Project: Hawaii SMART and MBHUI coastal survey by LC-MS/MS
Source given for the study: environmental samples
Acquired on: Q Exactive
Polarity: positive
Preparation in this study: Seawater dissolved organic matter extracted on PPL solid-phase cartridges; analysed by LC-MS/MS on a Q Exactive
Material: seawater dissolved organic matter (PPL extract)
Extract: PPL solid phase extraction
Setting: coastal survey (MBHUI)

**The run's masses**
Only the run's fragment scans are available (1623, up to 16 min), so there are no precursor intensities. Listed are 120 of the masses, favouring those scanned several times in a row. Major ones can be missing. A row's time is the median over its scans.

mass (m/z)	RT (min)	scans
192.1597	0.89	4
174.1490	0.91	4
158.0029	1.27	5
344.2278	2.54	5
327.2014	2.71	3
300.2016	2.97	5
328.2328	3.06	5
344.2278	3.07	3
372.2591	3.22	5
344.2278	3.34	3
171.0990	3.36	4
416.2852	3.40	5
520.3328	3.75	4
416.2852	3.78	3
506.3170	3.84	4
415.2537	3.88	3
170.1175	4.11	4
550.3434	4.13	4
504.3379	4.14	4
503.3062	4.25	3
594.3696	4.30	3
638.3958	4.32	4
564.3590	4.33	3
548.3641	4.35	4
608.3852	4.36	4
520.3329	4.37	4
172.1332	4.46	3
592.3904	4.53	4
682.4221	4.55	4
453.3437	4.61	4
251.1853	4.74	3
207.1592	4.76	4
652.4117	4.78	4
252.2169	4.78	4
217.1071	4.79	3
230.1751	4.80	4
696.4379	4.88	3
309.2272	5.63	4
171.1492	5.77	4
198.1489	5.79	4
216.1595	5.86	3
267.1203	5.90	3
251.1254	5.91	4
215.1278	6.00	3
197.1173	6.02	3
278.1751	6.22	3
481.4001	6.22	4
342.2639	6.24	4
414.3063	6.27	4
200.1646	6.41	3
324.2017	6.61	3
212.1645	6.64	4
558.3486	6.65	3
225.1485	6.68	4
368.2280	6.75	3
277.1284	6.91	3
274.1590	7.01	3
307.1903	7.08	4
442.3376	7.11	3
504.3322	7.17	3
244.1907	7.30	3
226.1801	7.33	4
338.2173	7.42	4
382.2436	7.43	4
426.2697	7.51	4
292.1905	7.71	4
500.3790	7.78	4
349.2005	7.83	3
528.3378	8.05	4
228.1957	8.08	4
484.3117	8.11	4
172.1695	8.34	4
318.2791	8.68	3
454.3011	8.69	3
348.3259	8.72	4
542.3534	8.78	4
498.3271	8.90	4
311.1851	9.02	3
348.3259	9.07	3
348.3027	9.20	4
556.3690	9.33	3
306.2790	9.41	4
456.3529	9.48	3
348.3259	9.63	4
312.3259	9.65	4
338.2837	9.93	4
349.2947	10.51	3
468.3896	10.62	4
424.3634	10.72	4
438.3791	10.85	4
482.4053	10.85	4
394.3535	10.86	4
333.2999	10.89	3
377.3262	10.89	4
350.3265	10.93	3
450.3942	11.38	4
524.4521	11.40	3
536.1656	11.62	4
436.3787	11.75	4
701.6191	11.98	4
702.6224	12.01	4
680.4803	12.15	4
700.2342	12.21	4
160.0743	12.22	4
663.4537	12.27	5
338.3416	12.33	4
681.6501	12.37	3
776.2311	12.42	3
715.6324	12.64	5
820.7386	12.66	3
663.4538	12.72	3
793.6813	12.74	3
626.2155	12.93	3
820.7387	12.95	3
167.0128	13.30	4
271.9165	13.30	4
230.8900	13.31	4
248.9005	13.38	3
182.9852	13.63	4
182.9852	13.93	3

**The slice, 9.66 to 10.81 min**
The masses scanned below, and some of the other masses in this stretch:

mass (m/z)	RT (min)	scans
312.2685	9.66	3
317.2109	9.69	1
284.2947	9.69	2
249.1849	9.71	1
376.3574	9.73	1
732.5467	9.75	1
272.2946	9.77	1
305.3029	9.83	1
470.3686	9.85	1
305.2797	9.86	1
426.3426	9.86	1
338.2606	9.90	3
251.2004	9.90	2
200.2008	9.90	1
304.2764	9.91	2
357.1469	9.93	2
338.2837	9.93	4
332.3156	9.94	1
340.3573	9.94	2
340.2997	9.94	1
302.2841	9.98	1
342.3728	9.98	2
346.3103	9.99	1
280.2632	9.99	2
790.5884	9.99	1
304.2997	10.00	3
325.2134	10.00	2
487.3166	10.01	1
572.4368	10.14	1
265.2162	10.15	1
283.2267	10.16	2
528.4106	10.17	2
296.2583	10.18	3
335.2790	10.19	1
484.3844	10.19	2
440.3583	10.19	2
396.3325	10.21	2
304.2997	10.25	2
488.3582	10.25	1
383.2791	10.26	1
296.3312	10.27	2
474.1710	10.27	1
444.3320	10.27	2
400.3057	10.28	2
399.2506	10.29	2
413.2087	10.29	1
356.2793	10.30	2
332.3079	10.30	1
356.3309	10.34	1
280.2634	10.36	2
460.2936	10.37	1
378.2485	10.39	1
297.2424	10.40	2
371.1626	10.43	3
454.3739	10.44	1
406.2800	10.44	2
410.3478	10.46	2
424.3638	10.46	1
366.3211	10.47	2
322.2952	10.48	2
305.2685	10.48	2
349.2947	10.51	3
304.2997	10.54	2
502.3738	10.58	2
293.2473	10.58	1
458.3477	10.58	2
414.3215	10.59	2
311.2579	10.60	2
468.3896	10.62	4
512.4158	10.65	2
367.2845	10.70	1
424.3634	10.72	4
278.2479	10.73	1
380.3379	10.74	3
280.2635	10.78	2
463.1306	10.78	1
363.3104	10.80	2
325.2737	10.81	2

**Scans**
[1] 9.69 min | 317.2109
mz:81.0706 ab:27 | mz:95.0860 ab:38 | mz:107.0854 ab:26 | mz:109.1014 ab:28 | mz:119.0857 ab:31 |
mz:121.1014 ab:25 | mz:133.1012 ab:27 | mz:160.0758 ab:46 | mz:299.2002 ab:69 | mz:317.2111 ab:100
Ion formula C20H29O3+; adduct and structure open. Confidence 1.00.
Assigned peaks: 81.0706 C6H9+; 95.0860 C7H11+; 107.0854 C8H11+; 109.1014 C8H13+; 119.0857 C9H11+ (loss of C11H18O3); 121.1014 C9H13+ (loss of C11H16O3); 133.1012 C10H13+ (loss of C10H16O3); 317.2111 C20H29O3+ precursor

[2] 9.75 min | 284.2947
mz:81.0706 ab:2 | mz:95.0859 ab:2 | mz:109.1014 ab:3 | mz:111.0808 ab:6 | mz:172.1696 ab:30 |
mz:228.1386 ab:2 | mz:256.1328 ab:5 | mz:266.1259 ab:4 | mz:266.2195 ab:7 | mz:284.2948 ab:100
Ion C18H38NO+, likely [M+H]+ of C18H37NO; structure open. Confidence 0.81.
Assigned peaks: 81.0706 C6H9+; 95.0859 C7H11+; 109.1014 C8H13+; 111.0808 C7H11O+; 172.1696 C10H22NO+ (loss of C8H16); 284.2948 C18H38NO+ precursor
Structure candidates for C18H37NO [M+H]+, most likely first: N-(6-methylheptyl)decanamide, CCCCCCCCCC(=O)NCCCCCC(C)C (9%); N-octyldecanamide, CCCCCCCCCC(=O)NCCCCCCCC (3%); none of these (88%)

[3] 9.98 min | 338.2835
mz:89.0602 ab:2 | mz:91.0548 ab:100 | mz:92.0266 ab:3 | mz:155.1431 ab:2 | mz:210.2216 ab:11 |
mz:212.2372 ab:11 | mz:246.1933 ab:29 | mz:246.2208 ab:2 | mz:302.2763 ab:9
Candidate ion formulas, none certain: C24H36N+, score 0.52. Assuming C24H36N+: assigned product ions: 212.2372 C14H30N+, 210.2216 C14H28N+, 91.0548 C7H7+. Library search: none.

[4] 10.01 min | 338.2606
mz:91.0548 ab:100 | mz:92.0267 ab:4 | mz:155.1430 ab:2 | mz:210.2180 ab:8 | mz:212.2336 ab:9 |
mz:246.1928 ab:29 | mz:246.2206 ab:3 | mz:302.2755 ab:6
Ion C21H37ClN+, likely [M]+ of C21H37ClN; structure open. Confidence 0.73. Class: Benzene and substituted derivatives. This scan alone may not settle the call.
Assigned peaks: 91.0548 C7H7+

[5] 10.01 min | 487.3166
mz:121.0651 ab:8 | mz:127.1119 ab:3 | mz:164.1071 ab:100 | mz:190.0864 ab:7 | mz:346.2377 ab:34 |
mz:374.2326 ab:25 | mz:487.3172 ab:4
Best ion formula, uncertain: C28H43N2O5+. Confidence 0.61.
Assigned peaks: 121.0651 C8H9O+; 164.1071 C10H14NO+; 190.0864 C11H12NO2+; 346.2377 C21H32NO3+ (loss of C7H11NO2); 374.2326 C22H32NO4+ (loss of C6H11NO); 487.3172 C28H43N2O5+ precursor

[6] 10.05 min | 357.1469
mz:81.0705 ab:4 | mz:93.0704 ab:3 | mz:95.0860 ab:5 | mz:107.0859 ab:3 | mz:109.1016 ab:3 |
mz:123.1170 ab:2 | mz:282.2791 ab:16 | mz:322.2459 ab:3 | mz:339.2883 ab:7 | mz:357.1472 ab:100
Small ions: 123.1170 C9H15+, 109.1016 C8H13+, 107.0859 C8H11+, 95.0860 C7H11+, 93.0704 C7H9+, 81.0705 C6H9+. Formula: undetermined. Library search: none.

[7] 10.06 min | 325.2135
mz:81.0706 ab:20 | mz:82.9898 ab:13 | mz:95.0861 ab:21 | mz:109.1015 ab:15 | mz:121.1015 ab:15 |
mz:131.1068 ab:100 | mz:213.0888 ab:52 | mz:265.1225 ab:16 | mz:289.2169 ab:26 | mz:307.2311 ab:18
Best ion formula, uncertain: C15H34O5P+. This scan alone may not settle the call. Confidence 0.76.
Assigned peaks: 81.0706 C6H9+; 82.9898 H4O3P+; 95.0861 C7H11+; 109.1015 C8H13+; 121.1015 C9H13+; 131.1068 C7H15O2+ (loss of C8H19O3P); 213.0888 C7H18O5P+ (loss of C8H16)

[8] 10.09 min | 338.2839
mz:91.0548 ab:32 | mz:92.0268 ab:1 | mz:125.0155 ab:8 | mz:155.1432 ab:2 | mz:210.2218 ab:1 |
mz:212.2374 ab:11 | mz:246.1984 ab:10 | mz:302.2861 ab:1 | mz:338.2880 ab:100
Small ions: 91.0548 C7H7+. Often a marker: 91.0548 (benzyl or tropylium); isomers are possible. Formula: undetermined. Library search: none.

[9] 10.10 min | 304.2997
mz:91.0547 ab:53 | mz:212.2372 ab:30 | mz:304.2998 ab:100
[M]+ of C21H38N: Benzododecinium, CCCCCCCCCCCC[N+](C)(C)Cc1ccccc1, or an isomer much like it. Confidence 0.97. Class: Benzene and substituted derivatives.
Assigned peaks: 91.0547 C7H7+; 212.2372 C14H30N+ (loss of C7H8); 304.2998 C21H38N+ precursor

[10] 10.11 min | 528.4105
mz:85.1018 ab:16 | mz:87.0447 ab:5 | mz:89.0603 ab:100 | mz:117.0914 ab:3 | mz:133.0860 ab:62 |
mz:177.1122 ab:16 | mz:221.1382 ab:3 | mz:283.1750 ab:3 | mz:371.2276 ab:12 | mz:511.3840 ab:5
[M+NH4]+ of C26H54O9; a weak lead is CCCCCCCCCCOCCOCCOCCOCCOCCOCCOCCOCCO or something close to it. Confidence 0.69.
Assigned peaks: 85.1018 C6H13+; 87.0447 C4H7O2+; 89.0603 C4H9O2+; 133.0860 C6H13O3+; 177.1122 C8H17O4+; 371.2276 C16H35O9+ (loss of C10H23N); 511.3840 C26H55O9+ (loss of NH3)

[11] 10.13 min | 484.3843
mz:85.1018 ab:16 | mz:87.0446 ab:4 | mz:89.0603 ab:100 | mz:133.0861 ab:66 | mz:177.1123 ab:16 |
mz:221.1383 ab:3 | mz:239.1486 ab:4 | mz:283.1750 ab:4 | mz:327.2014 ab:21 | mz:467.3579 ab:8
[M+NH4]+ of C24H50O8; a weak lead is CCCCCCCCCCOCCOCCOCCOCCOCCOCCOCCO or something close to it. Confidence 0.66. Class: Organooxygen compounds.
Assigned peaks: 85.1018 C6H13+; 89.0603 C4H9O2+; 133.0861 C6H13O3+; 177.1123 C8H17O4+; 327.2014 C14H31O8+ (loss of C10H23N); 467.3579 C24H51O8+ (loss of NH3)

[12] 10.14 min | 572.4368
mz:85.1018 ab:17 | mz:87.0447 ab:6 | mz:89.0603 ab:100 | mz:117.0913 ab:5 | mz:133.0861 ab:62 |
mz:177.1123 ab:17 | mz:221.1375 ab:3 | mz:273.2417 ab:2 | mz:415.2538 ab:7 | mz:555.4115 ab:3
[M+NH4]+ of C28H58O10; a weak lead is CCCCCCCCCCOCCOCCOCCOCCOCCOCCOCCOCCOCCO or something close to it. Confidence 0.52. Class: Organooxygen compounds.
Assigned peaks: 85.1018 C6H13+; 87.0447 C4H7O2+; 89.0603 C4H9O2+; 117.0913 C6H13O2+; 133.0861 C6H13O3+; 177.1123 C8H17O4+; 415.2538 C18H39O10+ (loss of C10H23N)

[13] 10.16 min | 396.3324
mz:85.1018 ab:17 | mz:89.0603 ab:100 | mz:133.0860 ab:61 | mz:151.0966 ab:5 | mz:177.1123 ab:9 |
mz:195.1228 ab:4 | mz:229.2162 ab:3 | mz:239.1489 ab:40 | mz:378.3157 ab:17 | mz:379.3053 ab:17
[M+NH4]+ of C20H42O6; a weak lead is 2-[2-[2-[2-(2-decoxyethoxy)ethoxy]ethoxy]ethoxy]ethanol, CCCCCCCCCCOCCOCCOCCOCCOCCO or something close to it. Confidence 0.51.
Assigned peaks: 85.1018 C6H13+; 89.0603 C4H9O2+; 133.0860 C6H13O3+; 151.0966 C6H15O4+; 177.1123 C8H17O4+; 239.1489 C10H23O6+ (loss of C10H23N); 379.3053 C20H43O6+ (loss of NH3)

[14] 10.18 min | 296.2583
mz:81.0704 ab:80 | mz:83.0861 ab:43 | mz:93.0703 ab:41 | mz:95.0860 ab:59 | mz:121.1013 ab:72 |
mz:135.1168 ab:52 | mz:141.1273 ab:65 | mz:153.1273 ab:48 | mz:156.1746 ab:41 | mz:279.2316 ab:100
Ion formula C18H34NO2+; adduct and structure open. Confidence 1.00.
Assigned peaks: 81.0704 C6H9+; 83.0861 C6H11+; 93.0703 C7H9+; 95.0860 C7H11+; 121.1013 C9H13+ (loss of C9H21NO2); 135.1168 C10H15+ (loss of C8H19NO2); 141.1273 C9H17O+ (loss of C9H17NO); 153.1273 C10H17O+ (loss of C8H17NO); 156.1746 C10H22N+ (loss of C8H12O2)

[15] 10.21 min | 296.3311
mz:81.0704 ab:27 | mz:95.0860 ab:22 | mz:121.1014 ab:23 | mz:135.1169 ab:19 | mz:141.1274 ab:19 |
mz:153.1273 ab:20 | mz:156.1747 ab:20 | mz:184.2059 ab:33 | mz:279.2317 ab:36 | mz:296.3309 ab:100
Ion formula C20H42N+; adduct and structure open. This scan alone may not settle the call.

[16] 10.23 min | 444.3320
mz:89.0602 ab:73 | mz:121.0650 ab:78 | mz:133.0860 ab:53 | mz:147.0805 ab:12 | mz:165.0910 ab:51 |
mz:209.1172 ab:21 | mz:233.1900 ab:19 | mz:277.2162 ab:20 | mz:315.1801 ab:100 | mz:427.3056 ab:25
Likely CC(C)(C)CC(C)(C)c1ccc(OCCOCCOCCOCCOCCO)cc1 (C24H42O6, [M+NH4]+). Confidence 0.76. Class: Benzene and substituted derivatives.
Assigned peaks: 121.0650 C8H9O+; 147.0805 C10H11O+; 165.0910 C10H13O2+; 209.1172 C12H17O3+; 233.1900 C16H25O+ from *CCOc1ccc(C(C)(C)CC(C)(C)C)cc1; 315.1801 C16H27O6+ from *c1ccc(OCCOCCOCCOCCOCCO)cc1; 427.3056 C24H43O6+ (loss of NH3)
Structure candidates for C24H42O6 [M+NH4]+, most likely first: CC(C)(C)CC(C)(C)c1ccc(OCCOCCOCCOCCOCCO)cc1 (76%); none of these (24%)

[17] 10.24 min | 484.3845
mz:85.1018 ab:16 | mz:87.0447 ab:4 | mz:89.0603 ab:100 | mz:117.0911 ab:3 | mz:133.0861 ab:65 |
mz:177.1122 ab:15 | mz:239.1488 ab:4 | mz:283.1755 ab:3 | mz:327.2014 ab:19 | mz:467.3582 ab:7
[M+NH4]+ of C24H50O8; a weak lead is CCCCCCCCCCOCCOCCOCCOCCOCCOCCOCCO or something close to it. Confidence 0.65. Class: Organooxygen compounds.
Assigned peaks: 85.1018 C6H13+; 89.0603 C4H9O2+; 133.0861 C6H13O3+; 177.1122 C8H17O4+; 327.2014 C14H31O8+ (loss of C10H23N); 467.3582 C24H51O8+ (loss of NH3)

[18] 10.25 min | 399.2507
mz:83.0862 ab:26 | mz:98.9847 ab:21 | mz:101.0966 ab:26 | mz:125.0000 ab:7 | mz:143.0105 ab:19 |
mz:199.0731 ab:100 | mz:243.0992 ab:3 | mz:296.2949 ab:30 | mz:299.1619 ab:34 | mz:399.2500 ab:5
Likely Tri(butoxyethyl)phosphate, CCCCOCCOP(=O)(OCCOCCCC)OCCOCCCC (C18H39O7P, [M+H]+). Confidence 0.89. Class: Organic phosphoric acids and derivatives.
Assigned peaks: 83.0862 C6H11+; 98.9847 H4O4P+; 101.0966 C6H13O+ from *CCOCCCC; 125.0000 C2H6O4P+; 143.0105 C2H8O5P+; 199.0731 C6H16O5P+; 299.1619 C12H28O6P+ from *OP(=O)(OCCOCCCC)OCCOCCCC; 399.2500 C18H40O7P+ precursor
Structure candidates for C18H39O7P [M+H]+, most likely first: Tri(butoxyethyl)phosphate, CCCCOCCOP(=O)(OCCOCCCC)OCCOCCCC (89%); none of these (11%)

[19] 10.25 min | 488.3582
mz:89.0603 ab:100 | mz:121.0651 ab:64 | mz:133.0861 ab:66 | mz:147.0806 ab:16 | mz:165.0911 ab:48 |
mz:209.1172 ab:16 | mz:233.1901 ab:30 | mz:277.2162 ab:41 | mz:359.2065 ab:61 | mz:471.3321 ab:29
Likely CC(C)(C)CC(C)(C)c1ccc(OCCOCCOCCOCCOCCOCCO)cc1 (C26H46O7, [M+NH4]+). Confidence 0.77. Class: Benzene and substituted derivatives.
Assigned peaks: 121.0651 C8H9O+; 147.0806 C10H11O+; 165.0911 C10H13O2+; 209.1172 C12H17O3+; 233.1901 C16H25O+ from *CCOc1ccc(C(C)(C)CC(C)(C)C)cc1; 359.2065 C18H31O7+ from *c1ccc(OCCOCCOCCOCCOCCOCCO)cc1; 471.3321 C26H47O7+ (loss of NH3)
Structure candidates for C26H46O7 [M+NH4]+, most likely first: CC(C)(C)CC(C)(C)c1ccc(OCCOCCOCCOCCOCCOCCO)cc1 (77%); none of these (23%)

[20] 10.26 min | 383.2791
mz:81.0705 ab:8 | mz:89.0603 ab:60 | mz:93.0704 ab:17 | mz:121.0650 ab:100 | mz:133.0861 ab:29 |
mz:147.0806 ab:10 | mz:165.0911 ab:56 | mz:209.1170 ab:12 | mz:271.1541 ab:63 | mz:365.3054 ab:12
Likely Triton X-45(n=4), CC(C)(C)CC(C)(C)c1ccc(OCCOCCOCCOCCO)cc1 (C22H38O5, [M+H]+). Confidence 0.74. Class: Benzene and substituted derivatives.
Assigned peaks: 81.0705 C6H9+; 93.0704 C7H9+; 121.0650 C8H9O+; 147.0806 C10H11O+; 165.0911 C10H13O2+; 209.1170 C12H17O3+ (loss of C10H22O2); 271.1541 C14H23O5+ from *c1ccc(OCCOCCOCCOCCO)cc1
Structure candidates for C22H38O5 [M+H]+, most likely first: Triton X-45(n=4), CC(C)(C)CC(C)(C)c1ccc(OCCOCCOCCOCCO)cc1 (74%); none of these (26%)

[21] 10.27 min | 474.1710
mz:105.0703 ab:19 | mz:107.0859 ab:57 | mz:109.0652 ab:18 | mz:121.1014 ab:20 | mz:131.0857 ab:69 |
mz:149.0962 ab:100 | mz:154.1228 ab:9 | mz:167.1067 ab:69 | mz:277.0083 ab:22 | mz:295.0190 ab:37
Small ions: 154.1228 C9H16NO+, 149.0962 C10H13O+, 131.0857 C10H11+, 121.1014 C9H13+, 109.0652 C7H9O+, 107.0859 C8H11+, 105.0703 C8H9+. Formula: undetermined. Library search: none.

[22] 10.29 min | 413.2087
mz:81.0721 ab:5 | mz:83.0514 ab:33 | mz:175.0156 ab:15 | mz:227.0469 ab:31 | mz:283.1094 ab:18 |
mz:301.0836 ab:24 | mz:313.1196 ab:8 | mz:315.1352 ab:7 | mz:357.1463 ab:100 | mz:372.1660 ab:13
Best ion formula, uncertain: C21H34O6P+. Confidence 0.53.
Assigned peaks: 175.0156 C6H8O4P+; 227.0469 C10H12O4P+ (loss of C11H22O2); 283.1094 C14H20O4P+ (loss of C7H14O2); 301.0836 C13H18O6P+ (loss of C8H16); 357.1463 C17H26O6P+ (loss of C4H8)

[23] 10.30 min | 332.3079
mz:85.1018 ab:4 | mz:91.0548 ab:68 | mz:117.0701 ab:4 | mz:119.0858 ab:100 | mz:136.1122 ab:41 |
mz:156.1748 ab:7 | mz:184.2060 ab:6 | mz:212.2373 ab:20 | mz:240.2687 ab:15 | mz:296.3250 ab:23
Small ions: 156.1748 C10H22N+, 136.1122 C9H14N+, 119.0858 C9H11+, 91.0548 C7H7+. Often a marker: 91.0548 (benzyl or tropylium); isomers are possible. Candidate ion formulas, none certain: C20H43ClN+, score 0.10. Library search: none.

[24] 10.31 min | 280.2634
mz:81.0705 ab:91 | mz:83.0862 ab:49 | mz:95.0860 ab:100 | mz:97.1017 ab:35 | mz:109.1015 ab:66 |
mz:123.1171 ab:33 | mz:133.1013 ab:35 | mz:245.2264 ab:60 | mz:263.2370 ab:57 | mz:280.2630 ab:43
Probably FA 18:2 amide, C18H33NO, as [M+H]+. Confidence 0.79.
Assigned peaks: 81.0705 C6H9+ (loss of C12H25NO); 83.0862 C6H11+ (loss of C12H23NO); 95.0860 C7H11+ (loss of C11H23NO); 97.1017 C7H13+ (loss of C11H21NO); 109.1015 C8H13+ (loss of C10H21NO); 123.1171 C9H15+ (loss of C9H19NO); 133.1013 C10H13+; 245.2264 C18H29+ (loss of H2O + NH3); 263.2370 C18H31O+ (loss of NH3); 280.2630 C18H34NO+ precursor

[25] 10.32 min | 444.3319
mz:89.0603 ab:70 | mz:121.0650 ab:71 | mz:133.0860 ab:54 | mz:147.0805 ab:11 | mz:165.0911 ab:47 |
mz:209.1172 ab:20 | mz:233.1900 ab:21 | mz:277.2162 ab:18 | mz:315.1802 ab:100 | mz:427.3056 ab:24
Likely CC(C)(C)CC(C)(C)c1ccc(OCCOCCOCCOCCOCCO)cc1 (C24H42O6, [M+NH4]+). Confidence 0.76. Class: Benzene and substituted derivatives.
Assigned peaks: 121.0650 C8H9O+; 147.0805 C10H11O+; 165.0911 C10H13O2+; 209.1172 C12H17O3+; 233.1900 C16H25O+ from *CCOc1ccc(C(C)(C)CC(C)(C)C)cc1; 315.1802 C16H27O6+ from *c1ccc(OCCOCCOCCOCCOCCO)cc1; 427.3056 C24H43O6+ (loss of NH3)
Structure candidates for C24H42O6 [M+NH4]+, most likely first: CC(C)(C)CC(C)(C)c1ccc(OCCOCCOCCOCCOCCO)cc1 (76%); none of these (24%)

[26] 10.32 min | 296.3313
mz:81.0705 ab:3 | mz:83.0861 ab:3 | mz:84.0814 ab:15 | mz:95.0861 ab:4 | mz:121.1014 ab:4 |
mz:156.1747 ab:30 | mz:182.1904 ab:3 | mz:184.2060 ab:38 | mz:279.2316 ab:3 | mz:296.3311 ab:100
Ion C20H42N+, likely [M]+ of C20H42N; structure open. Confidence 0.75.
Assigned peaks: 81.0705 C6H9+; 83.0861 C6H11+; 84.0814 C5H10N+; 95.0861 C7H11+; 156.1747 C10H22N+ (loss of C10H20); 182.1904 C12H24N+ (loss of C8H18); 184.2060 C12H26N+ (loss of C8H16); 296.3311 C20H42N+ precursor

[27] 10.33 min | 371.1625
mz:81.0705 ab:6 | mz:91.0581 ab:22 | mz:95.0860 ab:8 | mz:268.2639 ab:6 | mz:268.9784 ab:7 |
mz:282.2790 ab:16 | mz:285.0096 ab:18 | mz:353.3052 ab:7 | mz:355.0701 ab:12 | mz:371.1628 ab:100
Best ion formula, uncertain: C20H28KO4+.

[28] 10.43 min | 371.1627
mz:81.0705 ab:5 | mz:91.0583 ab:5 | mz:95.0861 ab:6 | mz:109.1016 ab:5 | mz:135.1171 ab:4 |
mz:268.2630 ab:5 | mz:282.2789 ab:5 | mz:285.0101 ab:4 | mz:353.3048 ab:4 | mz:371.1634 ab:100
Small ions: 135.1171 C10H15+, 109.1016 C8H13+, 95.0861 C7H11+, 81.0705 C6H9+. Formula: undetermined. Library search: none.

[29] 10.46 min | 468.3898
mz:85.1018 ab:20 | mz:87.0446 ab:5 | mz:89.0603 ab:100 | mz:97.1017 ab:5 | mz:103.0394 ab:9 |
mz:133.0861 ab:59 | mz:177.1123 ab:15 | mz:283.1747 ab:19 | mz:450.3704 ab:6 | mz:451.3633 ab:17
Ion C24H54NO7+, likely [M+NH4]+ of C24H50O7; structure open. Confidence 0.80. Class: Organooxygen compounds.
Assigned peaks: 85.1018 C6H13+; 87.0446 C4H7O2+; 97.1017 C7H13+; 103.0394 C4H7O3+; 451.3633 C24H51O7+ (loss of NH3)
Structure candidates for C24H50O7 [M+NH4]+, most likely first: Hexaethylene glycol monododecyl ether, CCCCCCCCCCCCOCCOCCOCCOCCOCCOCCO (38%); CCCCCCCCCCC(C)OCCOCCOCCOCCOCCOCCO (in silico) (5%); none of these (57%)

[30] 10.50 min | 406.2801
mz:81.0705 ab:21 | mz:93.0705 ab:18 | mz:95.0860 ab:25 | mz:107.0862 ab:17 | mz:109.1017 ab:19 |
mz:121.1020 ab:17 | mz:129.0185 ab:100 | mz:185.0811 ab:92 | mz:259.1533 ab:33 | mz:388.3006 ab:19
[M+NH4]+ of C20H36O7; a weak lead is CCCCCCOC(=O)C(O)(CC(=O)OCCCC)CC(=O)OCCCC or something close to it. Confidence 0.51. Class: Carboxylic acids and derivatives.
Assigned peaks: 81.0705 C6H9+; 93.0705 C7H9+; 95.0860 C7H11+; 107.0862 C8H11+; 109.1017 C8H13+; 121.1020 C9H13+; 129.0185 C5H5O4+; 185.0811 C9H13O4+
Structure candidates for C20H36O7 [M+NH4]+, most likely first: CCCCCCOC(=O)C(O)(CC(=O)OCCCC)CC(=O)OCCCC (8%); CCCCCCOC(=O)CC(O)(CC(=O)OCCCC)C(=O)OCCCC (in silico) (4%); none of these (88%)

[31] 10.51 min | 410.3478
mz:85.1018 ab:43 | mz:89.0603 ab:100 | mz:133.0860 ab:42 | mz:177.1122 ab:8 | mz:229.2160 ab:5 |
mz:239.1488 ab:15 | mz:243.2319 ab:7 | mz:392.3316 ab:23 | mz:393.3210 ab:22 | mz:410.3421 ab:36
[M+NH4]+ of C21H44O6; a weak lead is 2-[2-[2-[2-(2-undecoxyethoxy)ethoxy]ethoxy]ethoxy]ethanol, CCCCCCCCCCCOCCOCCOCCOCCOCCO or something close to it. Confidence 0.50. Class: Organooxygen compounds.
Assigned peaks: 85.1018 C6H13+; 239.1488 C10H23O6+ (loss of C11H25N); 393.3210 C21H45O6+ (loss of NH3)

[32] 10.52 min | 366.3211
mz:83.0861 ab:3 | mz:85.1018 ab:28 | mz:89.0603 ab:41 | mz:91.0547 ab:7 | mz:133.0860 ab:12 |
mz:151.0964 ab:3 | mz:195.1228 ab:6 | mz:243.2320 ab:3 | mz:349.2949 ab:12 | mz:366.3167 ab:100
Neutral losses: NH3 to 349.2949. Small ions: 133.0860 C6H13O3+, 91.0547 C7H7+, 89.0603 C4H9O2+, 85.1018 C6H13+, 83.0861 C6H11+. Often a marker: 133.0860 (polyethylene glycol unit), 91.0547 (benzyl or tropylium), 89.0603 (polyethylene glycol unit); isomers are possible. Formula: undetermined. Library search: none.

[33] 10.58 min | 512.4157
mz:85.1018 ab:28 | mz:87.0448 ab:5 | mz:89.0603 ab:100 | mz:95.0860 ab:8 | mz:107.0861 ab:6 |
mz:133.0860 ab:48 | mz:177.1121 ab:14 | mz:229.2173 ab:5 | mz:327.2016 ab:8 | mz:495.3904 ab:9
[M+NH4]+ of C26H54O8; a weak lead is Dodecylheptaglycol, CCCCCCCCCCCCOCCOCCOCCOCCOCCOCCOCCO or something close to it. Confidence 0.67.
Assigned peaks: 85.1018 C6H13+; 87.0448 C4H7O2+; 89.0603 C4H9O2+; 95.0860 C7H11+; 107.0861 C8H11+; 133.0860 C6H13O3+; 177.1121 C8H17O4+; 229.2173 C14H29O2+; 327.2016 C14H31O8+ (loss of C12H27N); 495.3904 C26H55O8+ (loss of NH3)

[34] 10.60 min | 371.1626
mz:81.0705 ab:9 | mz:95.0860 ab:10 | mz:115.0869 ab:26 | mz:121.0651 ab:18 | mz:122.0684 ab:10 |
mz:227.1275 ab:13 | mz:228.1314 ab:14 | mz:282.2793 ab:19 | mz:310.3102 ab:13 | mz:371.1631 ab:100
Small ions: 121.0651 C8H9O+, 115.0869 C5H11N2O+, 95.0860 C7H11+, 81.0705 C6H9+. Formula: undetermined. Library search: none.

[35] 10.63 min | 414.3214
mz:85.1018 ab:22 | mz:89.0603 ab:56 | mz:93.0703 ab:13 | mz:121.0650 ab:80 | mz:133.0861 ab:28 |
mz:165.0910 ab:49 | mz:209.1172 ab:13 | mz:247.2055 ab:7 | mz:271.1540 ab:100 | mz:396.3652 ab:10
Ion C23H44NO5+, likely [M+NH4]+ of C23H40O5; structure open. Confidence 0.99.
Assigned peaks: 85.1018 C6H13+; 93.0703 C7H9+; 121.0650 C8H9O+; 165.0910 C10H13O2+; 209.1172 C12H17O3+; 271.1540 C14H23O5+ (loss of C9H21N)

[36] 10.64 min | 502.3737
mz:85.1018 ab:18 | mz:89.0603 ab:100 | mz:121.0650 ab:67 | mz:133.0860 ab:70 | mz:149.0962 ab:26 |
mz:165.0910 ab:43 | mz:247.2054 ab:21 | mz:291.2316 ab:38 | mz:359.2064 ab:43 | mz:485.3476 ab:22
Ion C27H52NO7+, likely [M+NH4]+ of C27H48O7; structure open. Confidence 0.98. Class: Benzene and substituted derivatives.
Assigned peaks: 85.1018 C6H13+; 121.0650 C8H9O+; 149.0962 C10H13O+; 165.0910 C10H13O2+; 359.2064 C18H31O7+ (loss of C9H21N); 485.3476 C27H49O7+ (loss of NH3)
Structure candidates for C27H48O7 [M+NH4]+, most likely first: CCCCCCC(C)(C)c1ccc(OCCOCCOCCOCCOCCOCCO)cc1 (21%); CCCCCCCCCc1ccc(OCCOCCOCCOCCOCCOCCO)cc1 (14%); none of these (65%)

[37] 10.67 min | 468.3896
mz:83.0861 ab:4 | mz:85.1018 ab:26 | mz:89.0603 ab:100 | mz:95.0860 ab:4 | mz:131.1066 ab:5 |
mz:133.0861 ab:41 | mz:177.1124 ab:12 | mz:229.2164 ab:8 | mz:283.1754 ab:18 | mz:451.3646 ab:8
Ion C24H54NO7+, likely [M+NH4]+ of C24H50O7; structure open. Confidence 0.80. Class: Organooxygen compounds.
Assigned peaks: 85.1018 C6H13+; 95.0860 C7H11+; 131.1066 C7H15O2+; 229.2164 C14H29O2+; 283.1754 C12H27O7+ (loss of C12H27N); 451.3646 C24H51O7+ (loss of NH3)
Structure candidates for C24H50O7 [M+NH4]+, most likely first: Hexaethylene glycol monododecyl ether, CCCCCCCCCCCCOCCOCCOCCOCCOCCOCCO (38%); CCCCCCCCCCC(C)OCCOCCOCCOCCOCCOCCO (in silico) (5%); none of these (57%)

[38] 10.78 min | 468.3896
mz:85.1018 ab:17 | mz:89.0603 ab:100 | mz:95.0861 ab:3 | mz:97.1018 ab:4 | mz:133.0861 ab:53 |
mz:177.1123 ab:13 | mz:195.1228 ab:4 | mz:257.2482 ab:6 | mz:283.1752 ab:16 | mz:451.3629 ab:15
Ion C24H54NO7+, likely [M+NH4]+ of C24H50O7; structure open. Confidence 0.81. Class: Organooxygen compounds.
Assigned peaks: 85.1018 C6H13+; 257.2482 C16H33O2+; 283.1752 C12H27O7+ (loss of C12H27N); 451.3629 C24H51O7+ (loss of NH3)
Structure candidates for C24H50O7 [M+NH4]+, most likely first: Hexaethylene glycol monododecyl ether, CCCCCCCCCCCCOCCOCCOCCOCCOCCOCCO (38%); CCCCCCCCCCC(C)OCCOCCOCCOCCOCCOCCO (in silico) (5%); none of these (57%)

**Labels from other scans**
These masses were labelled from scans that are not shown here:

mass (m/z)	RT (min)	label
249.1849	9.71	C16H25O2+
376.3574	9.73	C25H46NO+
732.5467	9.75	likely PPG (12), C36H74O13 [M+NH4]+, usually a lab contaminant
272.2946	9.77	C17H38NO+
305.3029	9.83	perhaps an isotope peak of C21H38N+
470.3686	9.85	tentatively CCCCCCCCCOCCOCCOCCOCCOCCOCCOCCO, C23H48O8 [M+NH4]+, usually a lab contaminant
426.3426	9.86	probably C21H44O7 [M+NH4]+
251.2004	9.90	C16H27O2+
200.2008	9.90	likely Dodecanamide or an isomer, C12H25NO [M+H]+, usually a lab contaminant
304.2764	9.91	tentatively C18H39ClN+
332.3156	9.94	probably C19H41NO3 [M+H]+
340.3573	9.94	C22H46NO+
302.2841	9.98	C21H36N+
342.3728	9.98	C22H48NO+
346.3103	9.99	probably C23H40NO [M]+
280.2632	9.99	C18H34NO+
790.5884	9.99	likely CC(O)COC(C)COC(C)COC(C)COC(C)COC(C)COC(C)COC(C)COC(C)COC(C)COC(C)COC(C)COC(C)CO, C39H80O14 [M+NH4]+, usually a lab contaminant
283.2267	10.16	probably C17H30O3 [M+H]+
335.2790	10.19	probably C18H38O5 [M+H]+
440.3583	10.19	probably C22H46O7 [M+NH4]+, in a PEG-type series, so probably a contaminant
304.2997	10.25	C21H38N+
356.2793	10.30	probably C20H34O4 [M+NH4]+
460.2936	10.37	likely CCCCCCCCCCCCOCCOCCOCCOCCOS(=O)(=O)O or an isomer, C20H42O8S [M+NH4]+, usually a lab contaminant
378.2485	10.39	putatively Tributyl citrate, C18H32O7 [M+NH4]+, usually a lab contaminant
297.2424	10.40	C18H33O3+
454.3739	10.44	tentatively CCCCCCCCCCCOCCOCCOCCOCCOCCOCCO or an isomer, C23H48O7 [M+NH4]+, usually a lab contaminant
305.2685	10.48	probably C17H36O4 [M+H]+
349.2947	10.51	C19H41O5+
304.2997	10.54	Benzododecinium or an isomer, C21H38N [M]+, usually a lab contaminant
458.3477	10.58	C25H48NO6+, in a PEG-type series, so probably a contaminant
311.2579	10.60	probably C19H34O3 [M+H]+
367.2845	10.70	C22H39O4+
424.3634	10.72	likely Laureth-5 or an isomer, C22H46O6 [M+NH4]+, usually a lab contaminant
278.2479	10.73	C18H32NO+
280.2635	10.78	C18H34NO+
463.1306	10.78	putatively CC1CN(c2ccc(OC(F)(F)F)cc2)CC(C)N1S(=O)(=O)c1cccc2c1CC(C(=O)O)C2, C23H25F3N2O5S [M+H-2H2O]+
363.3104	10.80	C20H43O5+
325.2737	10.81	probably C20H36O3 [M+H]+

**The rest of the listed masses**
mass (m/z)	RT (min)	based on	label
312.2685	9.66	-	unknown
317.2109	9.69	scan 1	C20H29O3+
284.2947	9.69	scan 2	probably C18H37NO [M+H]+
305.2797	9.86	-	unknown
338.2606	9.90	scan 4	probably C21H37ClN [M]+
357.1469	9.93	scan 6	unknown
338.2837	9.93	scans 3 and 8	unknown
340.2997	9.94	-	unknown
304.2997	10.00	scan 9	Benzododecinium or an isomer, C21H38N [M]+, usually a lab contaminant
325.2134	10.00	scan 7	tentatively C15H34O5P+
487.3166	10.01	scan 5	tentatively C28H43N2O5+
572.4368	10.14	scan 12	tentatively CCCCCCCCCCOCCOCCOCCOCCOCCOCCOCCOCCOCCO or an isomer, C28H58O10 [M+NH4]+, usually a lab contaminant
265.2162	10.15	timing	probably [M+H-H2O]+ of the molecule that gives 283.2267 (C17H30O3)
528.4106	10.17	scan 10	tentatively CCCCCCCCCCOCCOCCOCCOCCOCCOCCOCCOCCO or an isomer, C26H54O9 [M+NH4]+, usually a lab contaminant
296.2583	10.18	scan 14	C18H34NO2+
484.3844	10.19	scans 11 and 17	tentatively CCCCCCCCCCOCCOCCOCCOCCOCCOCCOCCO or an isomer, C24H50O8 [M+NH4]+, usually a lab contaminant
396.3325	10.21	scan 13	tentatively 2-[2-[2-[2-(2-decoxyethoxy)ethoxy]ethoxy]ethoxy]ethanol or an isomer, C20H42O6 [M+NH4]+, usually a lab contaminant
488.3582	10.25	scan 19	likely CC(C)(C)CC(C)(C)c1ccc(OCCOCCOCCOCCOCCOCCO)cc1, C26H46O7 [M+NH4]+, usually a lab contaminant
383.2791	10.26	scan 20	likely Triton X-45(n=4), C22H38O5 [M+H]+, usually a lab contaminant
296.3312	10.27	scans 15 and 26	probably C20H42N [M]+
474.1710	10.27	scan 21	unknown
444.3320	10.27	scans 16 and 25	likely CC(C)(C)CC(C)(C)c1ccc(OCCOCCOCCOCCOCCO)cc1, C24H42O6 [M+NH4]+, usually a lab contaminant
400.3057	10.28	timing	probably [M+NH4]+ of the molecule that gives 383.2791 (likely Triton X-45(n=4)), usually a lab contaminant
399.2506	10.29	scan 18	likely Tri(butoxyethyl)phosphate, C18H39O7P [M+H]+, usually a lab contaminant
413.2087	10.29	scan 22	tentatively C21H34O6P+
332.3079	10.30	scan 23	unknown
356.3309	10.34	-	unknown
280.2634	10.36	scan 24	likely FA 18:2 amide, C18H33NO [M+H]+
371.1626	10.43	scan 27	tentatively C20H28KO4+
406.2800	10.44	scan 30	tentatively CCCCCCOC(=O)C(O)(CC(=O)OCCCC)CC(=O)OCCCC or an isomer, C20H36O7 [M+NH4]+, usually a lab contaminant
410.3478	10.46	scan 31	tentatively 2-[2-[2-[2-(2-undecoxyethoxy)ethoxy]ethoxy]ethoxy]ethanol or an isomer, C21H44O6 [M+NH4]+, usually a lab contaminant
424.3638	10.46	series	probably an ethoxylated polymer, in a series 44.026 Da apart in neutral mass
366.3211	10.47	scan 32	unknown
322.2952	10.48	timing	probably [M+NH4]+ of the molecule that gives 305.2685 (C17H36O4)
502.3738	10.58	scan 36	probably C27H48O7 [M+NH4]+, in a PEG-type series, so probably a contaminant
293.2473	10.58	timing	probably [M+H-H2O]+ of the molecule that gives 311.2579 (C19H34O3)
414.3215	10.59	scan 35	probably C23H40O5 [M+NH4]+, in a PEG-type series, so probably a contaminant
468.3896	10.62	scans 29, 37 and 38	probably C24H50O7 [M+NH4]+, in a PEG-type series, so probably a contaminant
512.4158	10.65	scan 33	tentatively Dodecylheptaglycol or an isomer, C26H54O8 [M+NH4]+, usually a lab contaminant
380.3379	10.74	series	probably an ethoxylated polymer, in a series 44.026 Da apart in neutral mass

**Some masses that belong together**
- At 10.16 min, 2 masses probably come from one molecule, C17H30O3: 283.2267 [M+H]+ and 265.2162 [M+H-H2O]+.
- At 10.26 min, 2 masses probably come from one molecule, likely Triton X-45(n=4) (C22H38O5), usually a lab contaminant: 383.2791 [M+H]+ and 400.3057 [M+NH4]+.
- At 10.48 min, 2 masses probably come from one molecule, C17H36O4: 305.2685 [M+H]+ and 322.2952 [M+NH4]+.
- At 10.60 min, 2 masses probably come from one molecule, C19H34O3: 311.2579 [M+H]+ and 293.2473 [M+H-H2O]+.